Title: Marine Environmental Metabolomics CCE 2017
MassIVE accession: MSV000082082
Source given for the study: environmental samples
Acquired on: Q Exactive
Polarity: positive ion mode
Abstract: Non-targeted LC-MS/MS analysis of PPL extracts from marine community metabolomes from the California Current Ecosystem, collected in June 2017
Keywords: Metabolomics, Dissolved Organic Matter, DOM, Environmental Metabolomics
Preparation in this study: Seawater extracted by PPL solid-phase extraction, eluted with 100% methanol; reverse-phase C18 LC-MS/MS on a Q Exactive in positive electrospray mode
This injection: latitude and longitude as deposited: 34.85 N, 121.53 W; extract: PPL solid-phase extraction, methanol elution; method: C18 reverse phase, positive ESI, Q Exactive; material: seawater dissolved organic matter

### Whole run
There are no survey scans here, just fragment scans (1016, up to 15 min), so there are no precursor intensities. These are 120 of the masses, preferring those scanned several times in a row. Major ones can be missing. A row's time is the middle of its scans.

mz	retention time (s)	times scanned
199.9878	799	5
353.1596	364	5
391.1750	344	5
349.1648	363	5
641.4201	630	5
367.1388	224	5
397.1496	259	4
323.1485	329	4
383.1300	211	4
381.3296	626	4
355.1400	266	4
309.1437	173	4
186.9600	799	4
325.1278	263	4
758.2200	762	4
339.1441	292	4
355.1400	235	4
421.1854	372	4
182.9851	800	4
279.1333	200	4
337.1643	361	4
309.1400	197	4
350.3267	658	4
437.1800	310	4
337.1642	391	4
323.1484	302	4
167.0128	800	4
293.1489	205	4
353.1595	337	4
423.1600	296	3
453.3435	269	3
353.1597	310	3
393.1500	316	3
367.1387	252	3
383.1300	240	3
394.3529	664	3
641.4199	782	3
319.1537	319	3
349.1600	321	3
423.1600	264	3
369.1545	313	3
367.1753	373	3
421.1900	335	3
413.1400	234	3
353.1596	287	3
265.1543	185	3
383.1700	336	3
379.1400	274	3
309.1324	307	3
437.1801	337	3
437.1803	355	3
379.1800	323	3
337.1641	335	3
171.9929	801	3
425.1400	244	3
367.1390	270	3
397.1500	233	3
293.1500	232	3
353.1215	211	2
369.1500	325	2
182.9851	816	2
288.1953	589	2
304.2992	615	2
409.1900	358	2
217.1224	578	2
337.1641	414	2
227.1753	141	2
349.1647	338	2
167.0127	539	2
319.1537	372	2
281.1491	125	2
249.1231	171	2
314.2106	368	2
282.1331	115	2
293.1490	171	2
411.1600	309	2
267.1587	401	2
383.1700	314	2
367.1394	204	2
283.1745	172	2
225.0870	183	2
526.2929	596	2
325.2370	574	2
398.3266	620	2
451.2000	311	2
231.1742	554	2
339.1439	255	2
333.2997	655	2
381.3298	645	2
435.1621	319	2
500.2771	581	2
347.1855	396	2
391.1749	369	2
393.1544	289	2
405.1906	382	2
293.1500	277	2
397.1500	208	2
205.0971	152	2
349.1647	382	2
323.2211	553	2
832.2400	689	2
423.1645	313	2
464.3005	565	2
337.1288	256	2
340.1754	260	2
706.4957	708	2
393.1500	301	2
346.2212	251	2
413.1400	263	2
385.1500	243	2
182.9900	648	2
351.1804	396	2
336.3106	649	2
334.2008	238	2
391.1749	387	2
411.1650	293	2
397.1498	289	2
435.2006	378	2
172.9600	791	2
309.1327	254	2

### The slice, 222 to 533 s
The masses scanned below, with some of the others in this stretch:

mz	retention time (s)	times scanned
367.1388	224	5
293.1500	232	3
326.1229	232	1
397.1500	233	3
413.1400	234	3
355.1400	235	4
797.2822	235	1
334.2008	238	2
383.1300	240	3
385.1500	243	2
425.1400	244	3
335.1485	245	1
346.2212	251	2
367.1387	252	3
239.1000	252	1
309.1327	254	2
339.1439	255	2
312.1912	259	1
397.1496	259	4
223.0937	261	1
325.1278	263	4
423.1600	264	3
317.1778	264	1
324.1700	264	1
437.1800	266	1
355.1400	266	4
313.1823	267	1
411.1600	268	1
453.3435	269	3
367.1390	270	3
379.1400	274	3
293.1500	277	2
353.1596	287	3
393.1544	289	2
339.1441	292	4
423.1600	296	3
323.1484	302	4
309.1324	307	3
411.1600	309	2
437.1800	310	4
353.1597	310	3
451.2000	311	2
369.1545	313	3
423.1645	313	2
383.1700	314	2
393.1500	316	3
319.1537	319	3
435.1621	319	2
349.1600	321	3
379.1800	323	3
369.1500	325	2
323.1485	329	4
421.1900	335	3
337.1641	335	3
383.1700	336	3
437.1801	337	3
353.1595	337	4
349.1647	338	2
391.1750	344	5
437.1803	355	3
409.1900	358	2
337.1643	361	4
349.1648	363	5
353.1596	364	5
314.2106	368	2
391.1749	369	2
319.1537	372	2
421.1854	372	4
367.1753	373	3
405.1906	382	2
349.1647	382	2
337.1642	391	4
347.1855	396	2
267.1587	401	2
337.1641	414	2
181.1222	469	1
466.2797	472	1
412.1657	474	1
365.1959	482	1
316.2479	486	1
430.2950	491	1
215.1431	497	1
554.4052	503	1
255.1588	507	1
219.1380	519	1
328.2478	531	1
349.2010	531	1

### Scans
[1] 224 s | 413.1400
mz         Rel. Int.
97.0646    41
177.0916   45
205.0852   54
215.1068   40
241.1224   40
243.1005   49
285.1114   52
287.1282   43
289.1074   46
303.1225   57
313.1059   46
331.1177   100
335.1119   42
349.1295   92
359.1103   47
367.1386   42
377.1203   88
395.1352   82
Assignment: Likely calcium adduct ion: CaC14H31NO8S+. A better scan would help confirm this.

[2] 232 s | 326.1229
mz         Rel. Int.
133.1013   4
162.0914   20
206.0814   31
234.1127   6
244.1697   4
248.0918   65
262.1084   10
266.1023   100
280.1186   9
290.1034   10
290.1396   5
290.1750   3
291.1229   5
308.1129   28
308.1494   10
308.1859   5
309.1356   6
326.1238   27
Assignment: Tentatively O=C(O)CCCC(NC(Cc1ccc(O)cc1)C(=O)O)C(=O)O or a related isomer (C15H19NO7, [M+H]+).
Annotated peaks: 162.0914: C10H12NO+ loss of C5H8O6; 206.0814: C11H12NO3+ loss of C4H8O4; 234.1127: C13H16NO3+ loss of C2H4O4; 248.0918: C13H14NO4+ loss of C2H6O3; 262.1084: C14H16NO4+ loss of CH2O2 + H2O; 266.1023: C13H16NO5+ loss of C2H4O2; 280.1186: C14H18NO5+ loss of CH2O2; 290.1034: C15H16NO5+ loss of 2 H2O; 308.1129: C15H18NO6+ loss of H2O; 326.1238: C15H20NO7+ precursor
Ranked candidates for C15H19NO7 [M+H]+: 0.29 O=C(O)CCCC(NC(Cc1ccc(O)cc1)C(=O)O)C(=O)O; 0.18 CC(=O)OC(C)C(NC(Cc1ccc(O)cc1)C(=O)O)C(=O)O; 0.53 not listed

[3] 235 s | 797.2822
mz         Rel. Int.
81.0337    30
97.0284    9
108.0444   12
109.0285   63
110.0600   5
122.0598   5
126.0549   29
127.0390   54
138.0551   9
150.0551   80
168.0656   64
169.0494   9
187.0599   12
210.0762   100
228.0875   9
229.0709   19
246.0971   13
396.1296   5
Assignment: Best ion formula, uncertain: C32H49N2O21+.
Annotated peaks: 81.0337: C5H5O+; 97.0284: C5H5O2+; 108.0444: C6H6NO+; 109.0285: C6H5O2+; 110.0600: C6H8NO+; 122.0598: C7H8NO+; 126.0549: C6H8NO2+; 127.0390: C6H7O3+; 138.0551: C7H8NO2+; 150.0551: C8H8NO2+; 168.0656: C8H10NO3+; 169.0494: C8H9O4+; 187.0599: C8H11O5+; 210.0762: C10H12NO4+; 228.0875: C10H14NO5+; 229.0709: C10H13O6+; 246.0971: C10H16NO6+; 396.1296: C18H22NO9+

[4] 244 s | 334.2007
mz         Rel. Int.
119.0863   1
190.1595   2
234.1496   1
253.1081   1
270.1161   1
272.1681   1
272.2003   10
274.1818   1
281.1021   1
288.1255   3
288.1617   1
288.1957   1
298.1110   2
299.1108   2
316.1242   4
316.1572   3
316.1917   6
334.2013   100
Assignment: Ion C19H28NO4+, likely [M+H]+ of C19H27NO4; structure open.
Annotated peaks: 119.0863: C9H11+; 190.1595: C13H20N+ loss of C6H8O4; 234.1496: C14H20NO2+ loss of C5H8O2; 272.2003: C18H26NO+ loss of CH2O3; 288.1957: C18H26NO2+ loss of CH2O2; 316.1917: C19H26NO3+ loss of H2O; 334.2013: C19H28NO4+ precursor

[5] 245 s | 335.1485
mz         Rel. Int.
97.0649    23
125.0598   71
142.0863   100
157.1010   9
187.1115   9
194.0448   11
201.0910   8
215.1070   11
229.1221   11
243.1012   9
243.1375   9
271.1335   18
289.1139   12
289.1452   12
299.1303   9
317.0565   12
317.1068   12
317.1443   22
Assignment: The ion is C18H23O6+. A better scan would help confirm this.

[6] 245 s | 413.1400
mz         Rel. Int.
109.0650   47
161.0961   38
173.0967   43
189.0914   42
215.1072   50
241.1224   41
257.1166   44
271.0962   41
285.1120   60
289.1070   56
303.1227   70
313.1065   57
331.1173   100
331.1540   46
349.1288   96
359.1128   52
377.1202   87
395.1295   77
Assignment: Likely calcium adduct ion: CaC14H31NO8S+. A better scan would help confirm this.

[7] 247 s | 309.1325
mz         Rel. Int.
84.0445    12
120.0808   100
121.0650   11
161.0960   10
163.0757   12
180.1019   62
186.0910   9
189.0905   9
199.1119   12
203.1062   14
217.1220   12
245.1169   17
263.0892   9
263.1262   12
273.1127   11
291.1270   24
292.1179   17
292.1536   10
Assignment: Precursor loses 2 H2O to 273.1127, CH2O2 to 263.1262, CH2O2 + H2O to 245.1169, C6H10O4 to 163.0757. Small ions: 121.0650 C8H9O+, 120.0808 C8H10N+, 84.0445 C4H6NO+.

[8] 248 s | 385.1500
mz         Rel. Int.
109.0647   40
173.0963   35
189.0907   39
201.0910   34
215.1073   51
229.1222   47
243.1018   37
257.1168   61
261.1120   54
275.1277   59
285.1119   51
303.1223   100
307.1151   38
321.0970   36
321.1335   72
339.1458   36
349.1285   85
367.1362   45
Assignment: Ion C18H25O9+, likely [M+H]+ of C18H24O9; structure open.
Annotated peaks: 109.0647: C7H9O+; 173.0963: C12H13O+; 189.0907: C12H13O2+ loss of C6H12O7; 201.0910: C13H13O2+ loss of C5H12O7; 215.1073: C14H15O2+ loss of C4H10O7; 229.1222: C15H17O2+ loss of C3H8O7; 243.1018: C15H15O3+; 257.1168: C16H17O3+; 261.1120: C15H17O4+ loss of C3H8O5; 275.1277: C16H19O4+ loss of C2H6O5; 285.1119: C17H17O4+; 303.1223: C17H19O5+; 321.0970: C16H17O7+; 321.1335: C17H21O6+ loss of CH2O2 + H2O; 349.1285: C18H21O7+ loss of 2 H2O

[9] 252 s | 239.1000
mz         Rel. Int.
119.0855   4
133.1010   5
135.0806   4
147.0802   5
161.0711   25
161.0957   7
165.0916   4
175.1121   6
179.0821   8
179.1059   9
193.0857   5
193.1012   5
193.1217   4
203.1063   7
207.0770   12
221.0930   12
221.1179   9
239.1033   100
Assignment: Ion C11H15N2O4+, likely [M+H]+ of C11H14N2O4; structure open.
Annotated peaks: 119.0855: C9H11+ loss of C2H4N2O4; 133.1010: C10H13+ loss of CH2N2O4; 135.0806: C9H11O+ loss of C2H4N2O3; 147.0802: C10H11O+ loss of CH4N2O3; 161.0711: C9H9N2O+ loss of C2H6O3; 165.0916: C10H13O2+ loss of CH2N2O2; 179.0821: C9H11N2O2+ loss of C2H4O2; 207.0770: C10H11N2O3+ loss of CH4O; 221.0930: C11H13N2O3+ loss of H2O; 239.1033: C11H15N2O4+ precursor

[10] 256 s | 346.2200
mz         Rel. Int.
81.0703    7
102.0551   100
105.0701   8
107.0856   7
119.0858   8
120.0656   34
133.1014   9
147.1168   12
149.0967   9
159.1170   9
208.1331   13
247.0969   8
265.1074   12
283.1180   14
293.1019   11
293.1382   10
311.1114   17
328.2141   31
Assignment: Small ions: 159.1170 C12H15+, 149.0967 C10H13O+, 147.1168 C11H15+, 133.1014 C10H13+, 120.0656 C4H10NO3+, 119.0858 C9H11+, 107.0856 C8H11+, 105.0701 C8H9+, 102.0551 C4H8NO2+, 81.0703 C6H9+.

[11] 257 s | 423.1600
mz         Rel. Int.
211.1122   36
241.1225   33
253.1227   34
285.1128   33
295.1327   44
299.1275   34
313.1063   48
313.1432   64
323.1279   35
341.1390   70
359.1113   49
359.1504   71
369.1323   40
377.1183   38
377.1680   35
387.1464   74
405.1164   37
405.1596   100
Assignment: Precursor loses C2H6O to 377.1183.

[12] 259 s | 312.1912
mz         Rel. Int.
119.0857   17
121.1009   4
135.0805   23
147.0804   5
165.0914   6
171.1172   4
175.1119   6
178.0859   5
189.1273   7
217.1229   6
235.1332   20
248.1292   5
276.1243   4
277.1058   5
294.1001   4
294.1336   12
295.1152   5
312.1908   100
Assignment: Small ions: 165.0914 C10H13O2+, 135.0805 C9H11O+, 121.1009 C9H13+, 119.0857 C9H11+. Ranked ion formulas (unconfirmed): C15H26N3O4+ 0.22.

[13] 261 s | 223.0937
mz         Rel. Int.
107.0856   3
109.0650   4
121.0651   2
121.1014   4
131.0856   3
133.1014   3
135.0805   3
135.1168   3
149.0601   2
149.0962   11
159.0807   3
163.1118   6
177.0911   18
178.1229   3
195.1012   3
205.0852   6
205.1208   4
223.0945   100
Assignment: Best ion formula, uncertain: C10H16NaO4+.

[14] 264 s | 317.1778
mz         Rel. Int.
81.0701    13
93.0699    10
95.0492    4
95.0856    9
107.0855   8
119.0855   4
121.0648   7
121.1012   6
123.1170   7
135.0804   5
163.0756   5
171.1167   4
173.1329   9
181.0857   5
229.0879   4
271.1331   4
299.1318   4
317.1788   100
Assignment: Best ion formula, uncertain: C16H29O4S+. This ion alone may not settle the call.
Annotated peaks: 81.0701: C6H9+; 93.0699: C7H9+; 95.0492: C6H7O+; 95.0856: C7H11+; 107.0855: C8H11+; 119.0855: C9H11+; 121.0648: C8H9O+; 121.1012: C9H13+ loss of C7H16O4S; 123.1170: C9H15+ loss of C7H14O4S; 135.0804: C9H11O+; 163.0756: C10H11O2+; 171.1167: C13H15+; 173.1329: C13H17+; 181.0857: C10H13O3+; 317.1788: C16H29O4S+ precursor

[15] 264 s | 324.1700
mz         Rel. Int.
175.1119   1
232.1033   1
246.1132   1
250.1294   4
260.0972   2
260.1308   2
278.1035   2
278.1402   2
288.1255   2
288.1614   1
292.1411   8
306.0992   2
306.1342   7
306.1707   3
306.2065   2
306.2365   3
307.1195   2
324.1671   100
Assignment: Likely metal adduct ion.

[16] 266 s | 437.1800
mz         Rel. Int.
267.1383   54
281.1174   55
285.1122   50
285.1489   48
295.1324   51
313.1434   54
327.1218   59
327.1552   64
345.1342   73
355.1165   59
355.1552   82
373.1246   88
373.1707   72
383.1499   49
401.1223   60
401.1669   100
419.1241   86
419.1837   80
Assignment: Ion C22H29O9+, likely [M+H]+ of C22H28O9; structure open. A better scan would help confirm this.
Annotated peaks: 267.1383: C18H19O2+ loss of C4H10O7; 285.1122: C17H17O4+ loss of C5H12O5; 285.1489: C18H21O3+ loss of C4H8O6; 295.1324: C19H19O3+; 313.1434: C19H21O4+ loss of C3H8O5; 327.1218: C19H19O5+; 345.1342: C19H21O6+ loss of C3H8O3; 355.1165: C20H19O6+; 355.1552: C21H23O5+; 383.1499: C22H23O6+ loss of 3 H2O

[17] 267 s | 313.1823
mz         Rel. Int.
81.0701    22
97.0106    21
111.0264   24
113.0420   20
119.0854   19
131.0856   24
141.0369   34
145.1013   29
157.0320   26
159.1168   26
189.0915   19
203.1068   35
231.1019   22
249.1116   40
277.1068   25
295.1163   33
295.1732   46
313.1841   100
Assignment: Best ion formula, uncertain: C17H29O3S+. A better scan would help confirm this.
Annotated peaks: 81.0701: C6H9+; 97.0106: C5H5S+; 111.0264: C6H7S+; 113.0420: C6H9S+; 119.0854: C9H11+ loss of C8H18O3S; 131.0856: C10H11+; 141.0369: C7H9OS+ loss of C10H20O2; 157.0320: C7H9O2S+ loss of C10H20O; 159.1168: C12H15+; 295.1732: C17H27O2S+ loss of H2O; 313.1841: C17H29O3S+ precursor

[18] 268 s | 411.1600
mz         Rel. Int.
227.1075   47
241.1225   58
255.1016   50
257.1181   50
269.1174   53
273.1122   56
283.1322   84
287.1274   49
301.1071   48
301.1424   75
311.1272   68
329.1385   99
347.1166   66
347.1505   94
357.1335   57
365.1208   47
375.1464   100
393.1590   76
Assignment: Likely calcium adduct ion: CaC15H33NO7S+.

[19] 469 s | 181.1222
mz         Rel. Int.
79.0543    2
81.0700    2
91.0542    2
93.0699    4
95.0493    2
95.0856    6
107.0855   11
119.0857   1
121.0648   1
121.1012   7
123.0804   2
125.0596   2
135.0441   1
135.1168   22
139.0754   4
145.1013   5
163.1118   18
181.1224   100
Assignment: [M+H]+ of Dihydroactinidiolide (C11H16O2); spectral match. CC1(C)CCCC2(C)OC(=O)C=C12.
Annotated peaks: 79.0543: C6H7+ loss of C5H10O2; 81.0700: C6H9+ loss of C5H8O2; 91.0542: C7H7+ loss of C4H10O2; 93.0699: C7H9+ loss of C4H8O2; 95.0856: C7H11+ loss of C4H6O2; 107.0855: C8H11+ loss of C3H6O2; 119.0857: C9H11+ loss of C2H6O2; 121.0648: C8H9O+ loss of C3H8O; 121.1012: C9H13+ loss of C2H4O2; 123.0804: C8H11O+ loss of C3H6O; 125.0596: C7H9O2+ loss of C4H8; 135.1168: C10H15+ loss of CH2O2; 139.0754: C8H11O2+ loss of C3H6; 163.1118: C11H15O+ loss of H2O; 181.1224: C11H17O2+ precursor

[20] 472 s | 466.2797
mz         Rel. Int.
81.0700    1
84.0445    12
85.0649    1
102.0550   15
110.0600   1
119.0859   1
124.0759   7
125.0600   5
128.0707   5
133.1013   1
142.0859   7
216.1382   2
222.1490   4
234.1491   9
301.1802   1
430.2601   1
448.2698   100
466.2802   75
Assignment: Ion C25H40NO7+, likely [M+H]+ of C25H39NO7; structure open.
Annotated peaks: 84.0445: C4H6NO+; 102.0550: C4H8NO2+; 124.0759: C7H10NO+; 125.0600: C7H9O2+; 128.0707: C6H10NO2+; 142.0859: C7H12NO2+; 234.1491: C14H20NO2+; 448.2698: C25H38NO6+ loss of H2O; 466.2802: C25H40NO7+ precursor

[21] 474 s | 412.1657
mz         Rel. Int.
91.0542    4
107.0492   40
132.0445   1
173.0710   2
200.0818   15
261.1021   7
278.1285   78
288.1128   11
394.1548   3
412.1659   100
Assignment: [M+H]+, C25H21N3O3, C(c1ccccc1)c1nc(-c2ccc(O)cc2)cnc1NC(=O)Cc1ccc(O)cc1, Coelenteramide [level 2].
Annotated peaks: 91.0542: C7H7+ benzyl/tropylium; 107.0492: C7H7O+ hydroxybenzyl; 200.0818: C11H10N3O+; 261.1021: C17H13N2O+ (*c1ncc(-c2ccc(O)cc2)nc1Cc1ccccc1); 278.1285: C17H16N3O+ (*Nc1ncc(-c2ccc(O)cc2)nc1Cc1ccccc1); 288.1128: C18H14N3O+ loss of C7H8O2; 394.1548: C25H20N3O2+ loss of H2O; 412.1659: C25H22N3O3+ precursor

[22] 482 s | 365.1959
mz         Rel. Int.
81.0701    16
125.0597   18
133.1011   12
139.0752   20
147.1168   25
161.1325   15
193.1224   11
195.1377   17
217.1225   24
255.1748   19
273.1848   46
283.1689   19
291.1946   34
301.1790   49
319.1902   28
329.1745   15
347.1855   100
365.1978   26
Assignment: Ion C20H29O6+, likely [M+H]+ of C20H28O6; structure open.
Annotated peaks: 81.0701: C6H9+; 125.0597: C7H9O2+; 133.1011: C10H13+; 139.0752: C8H11O2+; 147.1168: C11H15+; 161.1325: C12H17+; 193.1224: C12H17O2+ loss of C8H12O4; 195.1377: C12H19O2+ loss of C8H10O4; 217.1225: C14H17O2+ loss of C6H12O4; 255.1748: C18H23O+ loss of C2H6O5; 273.1848: C18H25O2+ loss of C2H4O4; 283.1689: C19H23O2+; 291.1946: C18H27O3+ loss of C2H2O3; 301.1790: C19H25O3+ loss of CH2O2 + H2O; 319.1902: C19H27O4+ loss of CH2O2; 329.1745: C20H25O4+ loss of 2 H2O; 347.1855: C20H27O5+ loss of H2O; 365.1978: C20H29O6+ precursor

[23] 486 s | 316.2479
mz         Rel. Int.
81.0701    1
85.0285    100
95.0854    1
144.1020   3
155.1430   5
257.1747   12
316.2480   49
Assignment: Lipid: CAR 10:0 (C17H33NO4, [M+H]+).
Annotated peaks: 85.0285: C4H5O2+; 155.1430: C10H19O+ loss of C7H15NO3; 257.1747: C14H25O4+ loss of C3H9N; 316.2480: C17H34NO4+ precursor

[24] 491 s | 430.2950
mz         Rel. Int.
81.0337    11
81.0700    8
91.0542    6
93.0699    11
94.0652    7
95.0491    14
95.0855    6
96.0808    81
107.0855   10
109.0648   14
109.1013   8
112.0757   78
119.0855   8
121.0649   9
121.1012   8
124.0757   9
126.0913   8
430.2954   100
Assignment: The ion is C26H40NO4+.
Annotated peaks: 81.0337: C5H5O+; 81.0700: C6H9+; 91.0542: C7H7+; 93.0699: C7H9+; 94.0652: C6H8N+; 95.0491: C6H7O+; 95.0855: C7H11+; 96.0808: C6H10N+; 107.0855: C8H11+; 109.0648: C7H9O+; 109.1013: C8H13+; 112.0757: C6H10NO+; 119.0855: C9H11+; 121.0649: C8H9O+; 121.1012: C9H13+; 124.0757: C7H10NO+; 126.0913: C7H12NO+; 430.2954: C26H40NO4+ precursor

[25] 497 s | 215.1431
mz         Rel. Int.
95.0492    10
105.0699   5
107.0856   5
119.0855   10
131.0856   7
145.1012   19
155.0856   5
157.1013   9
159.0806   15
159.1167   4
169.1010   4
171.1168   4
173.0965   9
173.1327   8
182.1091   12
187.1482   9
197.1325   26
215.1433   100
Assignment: The ion is C15H19O+.
Annotated peaks: 95.0492: C6H7O+ loss of C9H12; 105.0699: C8H9+ loss of C7H10O; 107.0856: C8H11+ loss of C7H8O; 119.0855: C9H11+ loss of C6H8O; 131.0856: C10H11+ loss of C5H8O; 155.0856: C12H11+ loss of C3H8O; 157.1013: C12H13+ loss of C3H6O; 159.0806: C11H11O+ loss of C4H8; 159.1167: C12H15+ loss of C3H4O; 169.1010: C13H13+ loss of C2H6O; 171.1168: C13H15+ loss of C2H4O; 173.0965: C12H13O+ loss of C3H6; 173.1327: C13H17+ loss of C2H2O; 182.1091: C14H14+•; 187.1482: C14H19+ loss of CO; 197.1325: C15H17+ loss of H2O; 215.1433: C15H19O+ precursor

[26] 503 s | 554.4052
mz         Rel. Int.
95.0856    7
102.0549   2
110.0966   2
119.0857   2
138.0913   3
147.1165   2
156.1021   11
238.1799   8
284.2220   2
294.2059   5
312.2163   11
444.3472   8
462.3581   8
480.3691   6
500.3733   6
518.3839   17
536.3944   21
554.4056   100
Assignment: Ion C31H56NO7+, likely [M+H]+ of C31H55NO7; structure open.
Annotated peaks: 95.0856: C7H11+; 102.0549: C4H8NO2+; 110.0966: C7H12N+; 119.0857: C9H11+; 138.0913: C8H12NO+; 147.1165: C11H15+; 156.1021: C8H14NO2+; 238.1799: C14H24NO2+; 284.2220: C16H30NO3+; 294.2059: C17H28NO3+; 312.2163: C17H30NO4+; 444.3472: C28H46NO3+; 462.3581: C28H48NO4+ loss of C3H8O3; 480.3691: C28H50NO5+ loss of C3H6O2; 500.3733: C31H50NO4+ loss of 3 H2O; 518.3839: C31H52NO5+ loss of 2 H2O; 536.3944: C31H54NO6+ loss of H2O; 554.4056: C31H56NO7+ precursor

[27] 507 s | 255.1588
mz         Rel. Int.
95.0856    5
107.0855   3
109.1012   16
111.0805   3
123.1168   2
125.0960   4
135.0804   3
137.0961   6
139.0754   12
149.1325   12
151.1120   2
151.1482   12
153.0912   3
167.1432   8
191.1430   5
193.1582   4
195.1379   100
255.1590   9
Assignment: The ion is C14H23O4+.
Annotated peaks: 95.0856: C7H11+ loss of C7H12O4; 109.1012: C8H13+ loss of C6H10O4; 137.0961: C9H13O+ loss of C5H10O3; 139.0754: C8H11O2+ loss of C6H12O2; 149.1325: C11H17+ loss of C3H6O4; 151.1482: C11H19+ loss of C3H4O4; 167.1432: C11H19O+ loss of C3H4O3; 191.1430: C13H19O+ loss of CH2O2 + H2O; 195.1379: C12H19O2+ loss of C2H4O2; 255.1590: C14H23O4+ precursor

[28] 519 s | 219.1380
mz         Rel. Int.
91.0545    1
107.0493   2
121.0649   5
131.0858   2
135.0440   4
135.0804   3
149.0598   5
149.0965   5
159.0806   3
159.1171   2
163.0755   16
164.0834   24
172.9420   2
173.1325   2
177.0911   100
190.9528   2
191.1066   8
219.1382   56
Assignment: The ion is C14H19O2+.
Annotated peaks: 121.0649: C8H9O+ loss of C6H10O; 149.0598: C9H9O2+ loss of C5H10; 149.0965: C10H13O+ loss of C4H6O; 163.0755: C10H11O2+ loss of C4H8; 164.0834: C10H12O2+•; 177.0911: C11H13O2+ loss of C3H6; 191.1066: C12H15O2+ loss of C2H4; 219.1382: C14H19O2+ precursor
Ranked candidates for C14H18O2 [M+H]+: 0.10 2,2,7,7-tetramethyl-3,6-dihydrofuro[3,2-g][1]benzofuran, CC1(C)Cc2ccc3c(c2O1)OC(C)(C)C3; 0.05 3,8-dimethyl-2,3,4,7,8,9-hexahydropyrano[2,3-g]chromene, CC1COc2cc3c(cc2C1)OCC(C)C3; 0.04 2,2-dimethyl-7-(2-methylprop-2-enoxy)-3H-1-benzofuran, C=C(C)COc1cccc2c1OC(C)(C)C2; 0.81 not listed

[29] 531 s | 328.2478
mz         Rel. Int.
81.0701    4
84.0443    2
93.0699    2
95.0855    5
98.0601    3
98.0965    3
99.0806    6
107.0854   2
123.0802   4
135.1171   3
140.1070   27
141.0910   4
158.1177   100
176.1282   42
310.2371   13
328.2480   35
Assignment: [M+H]+ of C18H33NO4; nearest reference CC(C)CC1NC(=O)CCCCCCCC(C)OC(=O)CC1O, or a close isomer.
Annotated peaks: 107.0854: C8H11+; 123.0802: C8H11O+; 135.1171: C10H15+ loss of C8H19NO4; 140.1070: C8H14NO+ loss of C10H20O3; 158.1177: C8H16NO2+ loss of C10H18O2; 176.1282: C8H18NO3+ loss of C10H16O; 310.2371: C18H32NO3+ loss of H2O; 328.2480: C18H34NO4+ precursor

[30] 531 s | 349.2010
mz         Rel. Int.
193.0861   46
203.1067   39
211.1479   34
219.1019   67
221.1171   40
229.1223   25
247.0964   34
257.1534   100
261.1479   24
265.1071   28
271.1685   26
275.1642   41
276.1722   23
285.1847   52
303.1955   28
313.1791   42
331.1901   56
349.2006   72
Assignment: The ion is C20H29O5+.
Annotated peaks: 193.0861: C11H13O3+ loss of C9H16O2; 203.1067: C13H15O2+ loss of C7H14O3; 211.1479: C16H19+ loss of C4H10O5; 219.1019: C13H15O3+ loss of C7H14O2; 221.1171: C13H17O3+ loss of C7H12O2; 229.1223: C15H17O2+ loss of C5H12O3; 247.0964: C14H15O4+ loss of C6H14O; 257.1534: C17H21O2+ loss of C3H8O3; 261.1479: C16H21O3+ loss of C4H8O2; 265.1071: C14H17O5+ loss of C6H12; 271.1685: C18H23O2+ loss of C2H6O3; 275.1642: C17H23O3+ loss of C3H6O2; 276.1722: C17H24O3+•; 285.1847: C19H25O2+ loss of CH2O2 + H2O; 303.1955: C19H27O3+ loss of CH2O2; 313.1791: C20H25O3+ loss of 2 H2O; 331.1901: C20H27O4+ loss of H2O; 349.2006: C20H29O5+ precursor

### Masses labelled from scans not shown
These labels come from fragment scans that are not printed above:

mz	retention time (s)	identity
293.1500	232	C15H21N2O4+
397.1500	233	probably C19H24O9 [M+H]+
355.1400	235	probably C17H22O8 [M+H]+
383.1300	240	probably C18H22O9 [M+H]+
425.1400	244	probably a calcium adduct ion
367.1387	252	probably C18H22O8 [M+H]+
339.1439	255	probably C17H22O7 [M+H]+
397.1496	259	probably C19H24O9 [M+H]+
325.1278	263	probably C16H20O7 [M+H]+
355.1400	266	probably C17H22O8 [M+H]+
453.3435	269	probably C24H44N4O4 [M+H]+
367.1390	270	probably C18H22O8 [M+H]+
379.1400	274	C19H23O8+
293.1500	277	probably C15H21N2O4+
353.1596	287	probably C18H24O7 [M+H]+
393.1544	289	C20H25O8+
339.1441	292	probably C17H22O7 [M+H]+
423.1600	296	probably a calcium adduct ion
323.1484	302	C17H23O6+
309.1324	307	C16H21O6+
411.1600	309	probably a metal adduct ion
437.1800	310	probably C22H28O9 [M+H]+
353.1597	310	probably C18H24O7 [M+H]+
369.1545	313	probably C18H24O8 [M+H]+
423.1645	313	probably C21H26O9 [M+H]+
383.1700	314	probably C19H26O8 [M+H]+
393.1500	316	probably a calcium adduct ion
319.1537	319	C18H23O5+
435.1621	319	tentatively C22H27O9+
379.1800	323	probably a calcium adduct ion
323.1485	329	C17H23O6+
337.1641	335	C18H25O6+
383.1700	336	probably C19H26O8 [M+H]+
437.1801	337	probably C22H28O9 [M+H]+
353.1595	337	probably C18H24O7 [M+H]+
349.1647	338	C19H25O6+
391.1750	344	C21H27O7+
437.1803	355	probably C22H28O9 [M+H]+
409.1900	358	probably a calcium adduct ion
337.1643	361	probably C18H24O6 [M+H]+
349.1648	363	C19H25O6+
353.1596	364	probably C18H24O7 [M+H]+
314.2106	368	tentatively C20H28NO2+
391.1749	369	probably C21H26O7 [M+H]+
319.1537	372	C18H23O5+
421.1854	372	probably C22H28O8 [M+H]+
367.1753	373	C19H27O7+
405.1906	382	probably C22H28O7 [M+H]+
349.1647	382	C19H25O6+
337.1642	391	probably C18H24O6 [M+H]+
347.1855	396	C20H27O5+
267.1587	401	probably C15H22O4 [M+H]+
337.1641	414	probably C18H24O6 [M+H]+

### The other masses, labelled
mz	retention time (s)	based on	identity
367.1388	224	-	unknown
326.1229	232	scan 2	tentatively O=C(O)CCCC(NC(Cc1ccc(O)cc1)C(=O)O)C(=O)O or an isomer, C15H19NO7 [M+H]+
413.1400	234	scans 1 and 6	probably a calcium adduct ion
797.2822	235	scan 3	tentatively C32H49N2O21+
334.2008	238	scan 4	probably C19H27NO4 [M+H]+
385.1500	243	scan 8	probably C18H24O9 [M+H]+
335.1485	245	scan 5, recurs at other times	probably C18H23O6+ (perhaps background, or a peak's tail)
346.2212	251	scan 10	unknown
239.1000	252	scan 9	probably C11H14N2O4 [M+H]+
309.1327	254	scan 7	unknown
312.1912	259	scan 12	unknown
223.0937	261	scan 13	tentatively C10H16NaO4+
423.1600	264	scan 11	unknown
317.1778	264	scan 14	tentatively C16H29O4S+
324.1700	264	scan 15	probably a metal adduct ion
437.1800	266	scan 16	probably C22H28O9 [M+H]+
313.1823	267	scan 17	tentatively C17H29O3S+
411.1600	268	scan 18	probably a calcium adduct ion
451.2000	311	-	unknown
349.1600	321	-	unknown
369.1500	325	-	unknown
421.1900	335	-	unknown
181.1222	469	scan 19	putatively Dihydroactinidiolide, C11H16O2 [M+H]+
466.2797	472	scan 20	probably C25H39NO7 [M+H]+
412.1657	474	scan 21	putatively Coelenteramide, C25H21N3O3 [M+H]+
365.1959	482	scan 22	probably C20H28O6 [M+H]+
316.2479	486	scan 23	CAR 10:0, C17H33NO4 [M+H]+
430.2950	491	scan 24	C26H40NO4+
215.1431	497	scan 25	C15H19O+
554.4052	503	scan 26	probably C31H55NO7 [M+H]+
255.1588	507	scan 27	C14H23O4+
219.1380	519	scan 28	C14H19O2+
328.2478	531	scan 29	tentatively CC(C)CC1NC(=O)CCCCCCCC(C)OC(=O)CC1O or an isomer, C18H33NO4 [M+H]+
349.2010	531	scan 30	C20H29O5+